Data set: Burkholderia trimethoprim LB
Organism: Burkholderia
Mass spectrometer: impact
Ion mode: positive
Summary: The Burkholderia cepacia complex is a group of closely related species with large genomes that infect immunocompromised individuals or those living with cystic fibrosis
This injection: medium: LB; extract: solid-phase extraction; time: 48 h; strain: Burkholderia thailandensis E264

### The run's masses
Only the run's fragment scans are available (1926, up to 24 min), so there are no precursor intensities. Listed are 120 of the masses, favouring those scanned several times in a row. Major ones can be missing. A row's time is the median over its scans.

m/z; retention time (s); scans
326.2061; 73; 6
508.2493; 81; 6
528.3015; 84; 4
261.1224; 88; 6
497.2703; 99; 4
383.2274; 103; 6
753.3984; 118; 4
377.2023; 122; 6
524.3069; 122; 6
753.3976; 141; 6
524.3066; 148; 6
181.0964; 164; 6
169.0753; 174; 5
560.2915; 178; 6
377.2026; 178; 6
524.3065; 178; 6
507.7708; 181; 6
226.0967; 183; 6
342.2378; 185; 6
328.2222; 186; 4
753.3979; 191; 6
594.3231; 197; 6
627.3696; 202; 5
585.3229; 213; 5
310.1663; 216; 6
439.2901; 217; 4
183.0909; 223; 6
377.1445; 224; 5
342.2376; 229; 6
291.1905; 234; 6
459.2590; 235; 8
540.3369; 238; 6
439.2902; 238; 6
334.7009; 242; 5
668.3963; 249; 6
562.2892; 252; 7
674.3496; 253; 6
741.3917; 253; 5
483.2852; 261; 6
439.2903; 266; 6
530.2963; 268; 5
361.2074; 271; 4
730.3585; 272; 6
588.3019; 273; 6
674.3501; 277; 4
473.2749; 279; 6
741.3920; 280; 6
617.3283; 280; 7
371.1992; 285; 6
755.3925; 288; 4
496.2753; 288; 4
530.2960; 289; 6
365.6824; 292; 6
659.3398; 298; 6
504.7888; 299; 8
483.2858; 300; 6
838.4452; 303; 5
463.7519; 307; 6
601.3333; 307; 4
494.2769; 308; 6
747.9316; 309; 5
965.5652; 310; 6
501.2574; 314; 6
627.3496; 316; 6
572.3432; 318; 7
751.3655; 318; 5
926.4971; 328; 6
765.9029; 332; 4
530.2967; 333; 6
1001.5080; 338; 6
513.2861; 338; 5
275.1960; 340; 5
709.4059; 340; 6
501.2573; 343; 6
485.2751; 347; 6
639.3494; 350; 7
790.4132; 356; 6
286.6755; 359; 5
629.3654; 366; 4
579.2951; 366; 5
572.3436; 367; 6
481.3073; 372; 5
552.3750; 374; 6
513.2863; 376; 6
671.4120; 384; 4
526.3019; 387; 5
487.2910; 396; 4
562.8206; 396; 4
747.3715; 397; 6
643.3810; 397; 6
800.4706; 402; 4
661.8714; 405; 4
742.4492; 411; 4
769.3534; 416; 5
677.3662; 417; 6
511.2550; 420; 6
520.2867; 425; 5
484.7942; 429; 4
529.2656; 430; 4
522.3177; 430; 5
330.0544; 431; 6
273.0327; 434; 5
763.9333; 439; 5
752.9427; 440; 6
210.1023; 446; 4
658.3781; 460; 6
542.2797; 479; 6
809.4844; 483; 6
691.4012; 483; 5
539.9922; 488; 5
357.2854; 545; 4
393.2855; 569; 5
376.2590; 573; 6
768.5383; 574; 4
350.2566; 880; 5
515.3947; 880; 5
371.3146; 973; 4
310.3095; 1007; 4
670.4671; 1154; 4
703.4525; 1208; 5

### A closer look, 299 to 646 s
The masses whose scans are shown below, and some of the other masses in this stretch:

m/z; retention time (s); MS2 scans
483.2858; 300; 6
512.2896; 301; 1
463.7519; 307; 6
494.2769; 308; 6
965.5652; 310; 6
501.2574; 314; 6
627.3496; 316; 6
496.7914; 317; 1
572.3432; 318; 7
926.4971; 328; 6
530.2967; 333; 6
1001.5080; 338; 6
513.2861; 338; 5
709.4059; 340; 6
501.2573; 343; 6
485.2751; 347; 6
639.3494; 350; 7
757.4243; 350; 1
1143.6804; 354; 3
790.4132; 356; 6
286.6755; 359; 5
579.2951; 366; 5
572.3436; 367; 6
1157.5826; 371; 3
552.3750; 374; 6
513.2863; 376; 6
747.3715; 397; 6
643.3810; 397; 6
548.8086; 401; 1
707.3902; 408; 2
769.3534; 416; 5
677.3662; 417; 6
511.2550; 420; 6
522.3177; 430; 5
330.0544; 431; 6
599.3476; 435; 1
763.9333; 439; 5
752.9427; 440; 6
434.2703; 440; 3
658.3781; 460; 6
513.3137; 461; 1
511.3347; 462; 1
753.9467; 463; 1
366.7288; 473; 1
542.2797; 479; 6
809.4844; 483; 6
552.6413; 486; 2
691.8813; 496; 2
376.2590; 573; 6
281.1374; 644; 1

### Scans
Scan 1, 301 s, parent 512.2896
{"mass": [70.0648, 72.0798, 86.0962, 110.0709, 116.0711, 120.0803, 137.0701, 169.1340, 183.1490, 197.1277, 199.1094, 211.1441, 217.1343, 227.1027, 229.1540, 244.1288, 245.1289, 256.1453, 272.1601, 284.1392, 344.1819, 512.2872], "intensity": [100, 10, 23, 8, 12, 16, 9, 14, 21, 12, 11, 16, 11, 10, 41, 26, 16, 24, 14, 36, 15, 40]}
C27H38N5O5+; most likely C27H37N5O5 as [M+H]+. No structure assigned.
Peak formulas, by exact mass: 70.0648 C4H8N+; 72.0798 C4H10N+; 86.0962 C5H12N+; 110.0709 C5H8N3+; 116.0711 C5H10NO2+; 137.0701 C7H9N2O+; 169.1340 C9H17N2O+; 197.1277 C10H17N2O2+; 199.1094 C12H13N3+•; 211.1441 C11H19N2O2+; 217.1343 C13H17N2O+; 227.1027 C10H15N2O4+; 229.1540 C11H21N2O3+; 244.1288 C10H18N3O4+; 245.1289 C14H17N2O2+; 272.1601 C12H22N3O4+; 284.1392 C16H18N3O2+; 344.1819 C18H24N4O3+•; 512.2872 C27H38N5O5+ (precursor)

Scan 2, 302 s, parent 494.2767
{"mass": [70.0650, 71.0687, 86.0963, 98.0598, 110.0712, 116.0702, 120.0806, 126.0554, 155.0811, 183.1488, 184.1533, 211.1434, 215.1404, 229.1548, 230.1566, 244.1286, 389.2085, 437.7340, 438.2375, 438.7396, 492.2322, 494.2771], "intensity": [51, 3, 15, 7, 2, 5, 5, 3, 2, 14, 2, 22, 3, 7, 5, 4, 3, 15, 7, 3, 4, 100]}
Ion formula probably C27H36N5O4+. This ion alone may not settle the call.
Peak formulas, by exact mass: 70.0650 C4H8N+; 86.0963 C5H12N+; 98.0598 C5H8NO+; 110.0712 C5H8N3+; 116.0702 C5H10NO2+; 126.0554 C6H8NO2+; 155.0811 C7H11N2O2+; 211.1434 C11H19N2O2+; 229.1548 C11H21N2O3+; 244.1286 C10H18N3O4+; 438.2375 C25H32N3O4+ (C2H4N2 lost); 494.2771 C27H36N5O4+ (precursor)

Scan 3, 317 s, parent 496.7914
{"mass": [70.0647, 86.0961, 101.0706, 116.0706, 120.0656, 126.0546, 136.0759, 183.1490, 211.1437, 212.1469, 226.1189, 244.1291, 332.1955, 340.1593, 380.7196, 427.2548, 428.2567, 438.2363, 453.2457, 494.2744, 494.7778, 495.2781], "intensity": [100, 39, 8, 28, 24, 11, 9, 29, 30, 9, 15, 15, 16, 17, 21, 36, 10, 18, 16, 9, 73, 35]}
By mass alone: 136.0759 C8H10NO+, 116.0706 C5H10NO2+, 101.0706 C4H9N2O+, 86.0961 C5H12N+, 70.0647 C4H8N+.

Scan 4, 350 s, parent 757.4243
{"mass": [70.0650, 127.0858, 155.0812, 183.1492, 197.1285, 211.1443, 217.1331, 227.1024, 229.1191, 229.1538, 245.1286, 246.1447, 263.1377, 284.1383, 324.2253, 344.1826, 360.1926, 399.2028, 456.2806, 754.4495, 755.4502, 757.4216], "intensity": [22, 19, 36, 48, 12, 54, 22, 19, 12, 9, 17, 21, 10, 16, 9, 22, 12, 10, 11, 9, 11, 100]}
By mass alone: 70.0650 C4H8N+.

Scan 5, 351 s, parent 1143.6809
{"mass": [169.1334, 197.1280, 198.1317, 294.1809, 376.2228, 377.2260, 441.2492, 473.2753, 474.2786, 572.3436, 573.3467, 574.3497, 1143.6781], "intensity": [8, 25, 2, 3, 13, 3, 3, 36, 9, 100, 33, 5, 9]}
The ion is C60H91N10O12+. Much of the strong signal is not assigned to this ion.

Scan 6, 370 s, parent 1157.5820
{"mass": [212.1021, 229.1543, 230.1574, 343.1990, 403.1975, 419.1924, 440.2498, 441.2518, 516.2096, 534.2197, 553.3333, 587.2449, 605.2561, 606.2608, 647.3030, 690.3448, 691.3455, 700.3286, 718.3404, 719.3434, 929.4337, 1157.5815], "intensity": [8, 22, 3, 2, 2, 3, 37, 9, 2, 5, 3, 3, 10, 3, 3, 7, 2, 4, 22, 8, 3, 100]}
Ion formula probably C53H81N12O17+.
Peak formulas, by exact mass: 212.1021 C9H14N3O3+; 229.1543 C11H21N2O3+; 1157.5815 C53H81N12O17+ (precursor)

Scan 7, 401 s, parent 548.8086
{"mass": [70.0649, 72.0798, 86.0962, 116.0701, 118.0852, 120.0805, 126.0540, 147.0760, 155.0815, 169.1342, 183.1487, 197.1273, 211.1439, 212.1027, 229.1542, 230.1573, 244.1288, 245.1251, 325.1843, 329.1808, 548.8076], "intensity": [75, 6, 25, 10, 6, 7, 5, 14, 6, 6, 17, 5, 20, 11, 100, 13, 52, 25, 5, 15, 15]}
By mass alone: 169.1342 C9H17N2O+, 147.0760 C5H11N2O3+, 118.0852 C5H12NO2+, 116.0701 C5H10NO2+, 86.0962 C5H12N+, 72.0798 C4H10N+, 70.0649 C4H8N+.

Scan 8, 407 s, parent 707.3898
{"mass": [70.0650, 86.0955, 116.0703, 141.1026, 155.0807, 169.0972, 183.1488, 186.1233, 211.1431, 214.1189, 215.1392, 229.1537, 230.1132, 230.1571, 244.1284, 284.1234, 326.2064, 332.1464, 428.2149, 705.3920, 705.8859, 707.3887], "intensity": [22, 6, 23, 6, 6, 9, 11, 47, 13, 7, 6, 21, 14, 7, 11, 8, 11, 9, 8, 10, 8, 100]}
By mass alone: 141.1026 C7H13N2O+, 116.0703 C5H10NO2+, 86.0955 C5H12N+, 70.0650 C4H8N+.

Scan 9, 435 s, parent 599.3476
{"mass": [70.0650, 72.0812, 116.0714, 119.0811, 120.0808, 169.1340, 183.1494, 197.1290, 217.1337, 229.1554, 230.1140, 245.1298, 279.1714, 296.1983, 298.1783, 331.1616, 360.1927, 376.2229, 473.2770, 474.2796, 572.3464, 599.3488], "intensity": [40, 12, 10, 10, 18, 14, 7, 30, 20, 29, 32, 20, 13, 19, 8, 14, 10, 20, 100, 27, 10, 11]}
By mass alone: 169.1340 C9H17N2O+, 119.0811 C4H11N2O2+, 116.0714 C5H10NO2+, 72.0812 C4H10N+, 70.0650 C4H8N+.

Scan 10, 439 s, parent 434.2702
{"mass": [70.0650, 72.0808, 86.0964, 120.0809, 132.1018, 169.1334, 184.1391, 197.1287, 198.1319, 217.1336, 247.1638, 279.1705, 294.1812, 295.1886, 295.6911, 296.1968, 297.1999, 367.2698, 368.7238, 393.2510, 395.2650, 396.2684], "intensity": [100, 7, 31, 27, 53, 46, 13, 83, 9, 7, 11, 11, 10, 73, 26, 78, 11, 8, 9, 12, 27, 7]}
By mass alone: 86.0964 C5H12N+, 72.0808 C4H10N+, 70.0650 C4H8N+.

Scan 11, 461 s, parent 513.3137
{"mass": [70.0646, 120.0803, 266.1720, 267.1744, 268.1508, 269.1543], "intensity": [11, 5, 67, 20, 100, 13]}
Ion formula probably C24H46N2NaO8+. This ion alone may not settle the call.
Peak formulas, by exact mass: 70.0646 C4H8N+; 266.1720 C13H25NNaO3+; 268.1508 C12H23NNaO4+

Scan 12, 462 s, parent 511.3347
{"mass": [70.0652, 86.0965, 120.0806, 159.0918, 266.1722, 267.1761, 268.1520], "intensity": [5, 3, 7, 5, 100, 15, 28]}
By mass alone: 70.0652 C4H8N+.

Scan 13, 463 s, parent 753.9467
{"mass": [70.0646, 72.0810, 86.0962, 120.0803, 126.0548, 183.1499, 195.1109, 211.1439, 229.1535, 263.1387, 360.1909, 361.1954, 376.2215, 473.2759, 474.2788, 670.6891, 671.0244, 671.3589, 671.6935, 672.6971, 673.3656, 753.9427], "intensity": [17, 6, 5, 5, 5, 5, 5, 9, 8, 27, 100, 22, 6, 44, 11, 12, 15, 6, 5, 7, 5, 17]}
By mass alone: 86.0962 C5H12N+, 72.0810 C4H10N+, 70.0646 C4H8N+.

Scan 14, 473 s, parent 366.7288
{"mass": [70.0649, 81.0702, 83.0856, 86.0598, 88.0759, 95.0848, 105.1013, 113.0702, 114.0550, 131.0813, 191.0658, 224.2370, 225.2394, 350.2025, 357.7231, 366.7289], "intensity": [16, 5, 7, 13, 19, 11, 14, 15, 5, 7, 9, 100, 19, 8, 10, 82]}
By mass alone: 114.0550 C5H8NO2+, 113.0702 C5H9N2O+, 105.1013 C4H13N2O+, 95.0848 C7H11+, 88.0759 C4H10NO+, 86.0598 C4H8NO+, 83.0856 C6H11+, 81.0702 C6H9+, 70.0649 C4H8N+.

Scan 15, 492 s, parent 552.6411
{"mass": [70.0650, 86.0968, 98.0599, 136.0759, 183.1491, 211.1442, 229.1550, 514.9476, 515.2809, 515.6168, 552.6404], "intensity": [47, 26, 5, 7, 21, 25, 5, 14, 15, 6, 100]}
By mass alone: 136.0759 C8H10NO+, 86.0968 C5H12N+, 70.0650 C4H8N+.

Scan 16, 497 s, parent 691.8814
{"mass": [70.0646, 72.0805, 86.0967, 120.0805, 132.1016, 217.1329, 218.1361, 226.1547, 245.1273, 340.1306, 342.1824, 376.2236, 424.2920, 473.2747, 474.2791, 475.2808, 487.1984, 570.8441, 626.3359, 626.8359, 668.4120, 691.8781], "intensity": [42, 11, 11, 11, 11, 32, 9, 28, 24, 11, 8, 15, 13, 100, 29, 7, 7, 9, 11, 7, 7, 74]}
By mass alone: 86.0967 C5H12N+, 72.0805 C4H10N+, 70.0646 C4H8N+.

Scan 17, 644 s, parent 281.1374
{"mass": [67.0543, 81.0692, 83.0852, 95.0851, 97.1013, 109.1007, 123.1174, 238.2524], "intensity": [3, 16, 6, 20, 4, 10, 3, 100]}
Ion formula probably C15H21O5+. The call may need more than this one scan. Much of the strong signal is not assigned to this ion.

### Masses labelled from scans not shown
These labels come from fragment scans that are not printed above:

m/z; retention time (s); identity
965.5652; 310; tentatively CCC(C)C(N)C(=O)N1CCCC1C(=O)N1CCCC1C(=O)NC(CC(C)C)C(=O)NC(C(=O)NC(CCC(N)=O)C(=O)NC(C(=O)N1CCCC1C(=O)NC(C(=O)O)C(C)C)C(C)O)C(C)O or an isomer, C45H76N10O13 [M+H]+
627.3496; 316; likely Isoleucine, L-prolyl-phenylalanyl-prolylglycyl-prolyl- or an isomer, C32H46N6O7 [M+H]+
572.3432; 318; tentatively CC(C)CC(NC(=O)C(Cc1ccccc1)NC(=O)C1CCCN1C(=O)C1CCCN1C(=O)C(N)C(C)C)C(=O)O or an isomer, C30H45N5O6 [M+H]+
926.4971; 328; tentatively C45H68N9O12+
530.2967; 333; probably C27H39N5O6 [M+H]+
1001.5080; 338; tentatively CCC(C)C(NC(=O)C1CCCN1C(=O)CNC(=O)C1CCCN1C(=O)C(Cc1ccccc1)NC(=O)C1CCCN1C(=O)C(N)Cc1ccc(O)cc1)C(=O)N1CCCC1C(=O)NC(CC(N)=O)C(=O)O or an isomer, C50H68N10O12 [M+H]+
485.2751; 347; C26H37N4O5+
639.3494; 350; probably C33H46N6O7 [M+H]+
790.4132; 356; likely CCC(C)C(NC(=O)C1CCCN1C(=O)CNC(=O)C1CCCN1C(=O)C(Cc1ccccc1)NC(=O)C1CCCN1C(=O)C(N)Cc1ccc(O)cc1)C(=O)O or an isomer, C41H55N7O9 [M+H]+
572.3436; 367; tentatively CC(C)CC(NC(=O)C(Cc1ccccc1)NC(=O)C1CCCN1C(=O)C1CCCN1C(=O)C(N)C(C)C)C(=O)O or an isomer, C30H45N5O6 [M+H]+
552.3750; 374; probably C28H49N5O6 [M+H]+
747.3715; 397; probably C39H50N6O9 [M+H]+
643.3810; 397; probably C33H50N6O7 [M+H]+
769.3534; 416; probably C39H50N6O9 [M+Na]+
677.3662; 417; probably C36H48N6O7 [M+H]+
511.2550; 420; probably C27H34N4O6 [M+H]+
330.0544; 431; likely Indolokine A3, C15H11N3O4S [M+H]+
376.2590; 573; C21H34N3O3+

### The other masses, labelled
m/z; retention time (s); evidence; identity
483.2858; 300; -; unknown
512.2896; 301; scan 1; probably C27H37N5O5 [M+H]+
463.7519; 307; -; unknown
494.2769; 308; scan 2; tentatively C27H36N5O4+
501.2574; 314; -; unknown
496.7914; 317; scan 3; unknown
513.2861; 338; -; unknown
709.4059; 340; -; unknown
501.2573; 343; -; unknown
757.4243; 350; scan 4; unknown
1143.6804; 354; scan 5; probably C60H91N10O12+ (the spectrum may be mixed)
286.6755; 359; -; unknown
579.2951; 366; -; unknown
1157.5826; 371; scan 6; tentatively C53H81N12O17+
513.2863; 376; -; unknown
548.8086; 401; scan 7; unknown
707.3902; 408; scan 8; unknown
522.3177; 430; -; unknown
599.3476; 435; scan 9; unknown
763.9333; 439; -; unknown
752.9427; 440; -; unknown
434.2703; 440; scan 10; unknown
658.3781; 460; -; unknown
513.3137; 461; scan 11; tentatively C24H46N2NaO8+
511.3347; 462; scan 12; unknown
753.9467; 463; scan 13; unknown
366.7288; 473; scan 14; unknown
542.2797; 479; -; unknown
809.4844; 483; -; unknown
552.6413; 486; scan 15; unknown
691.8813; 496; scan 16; unknown
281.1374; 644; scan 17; tentatively C15H21O5+ (the spectrum may be mixed)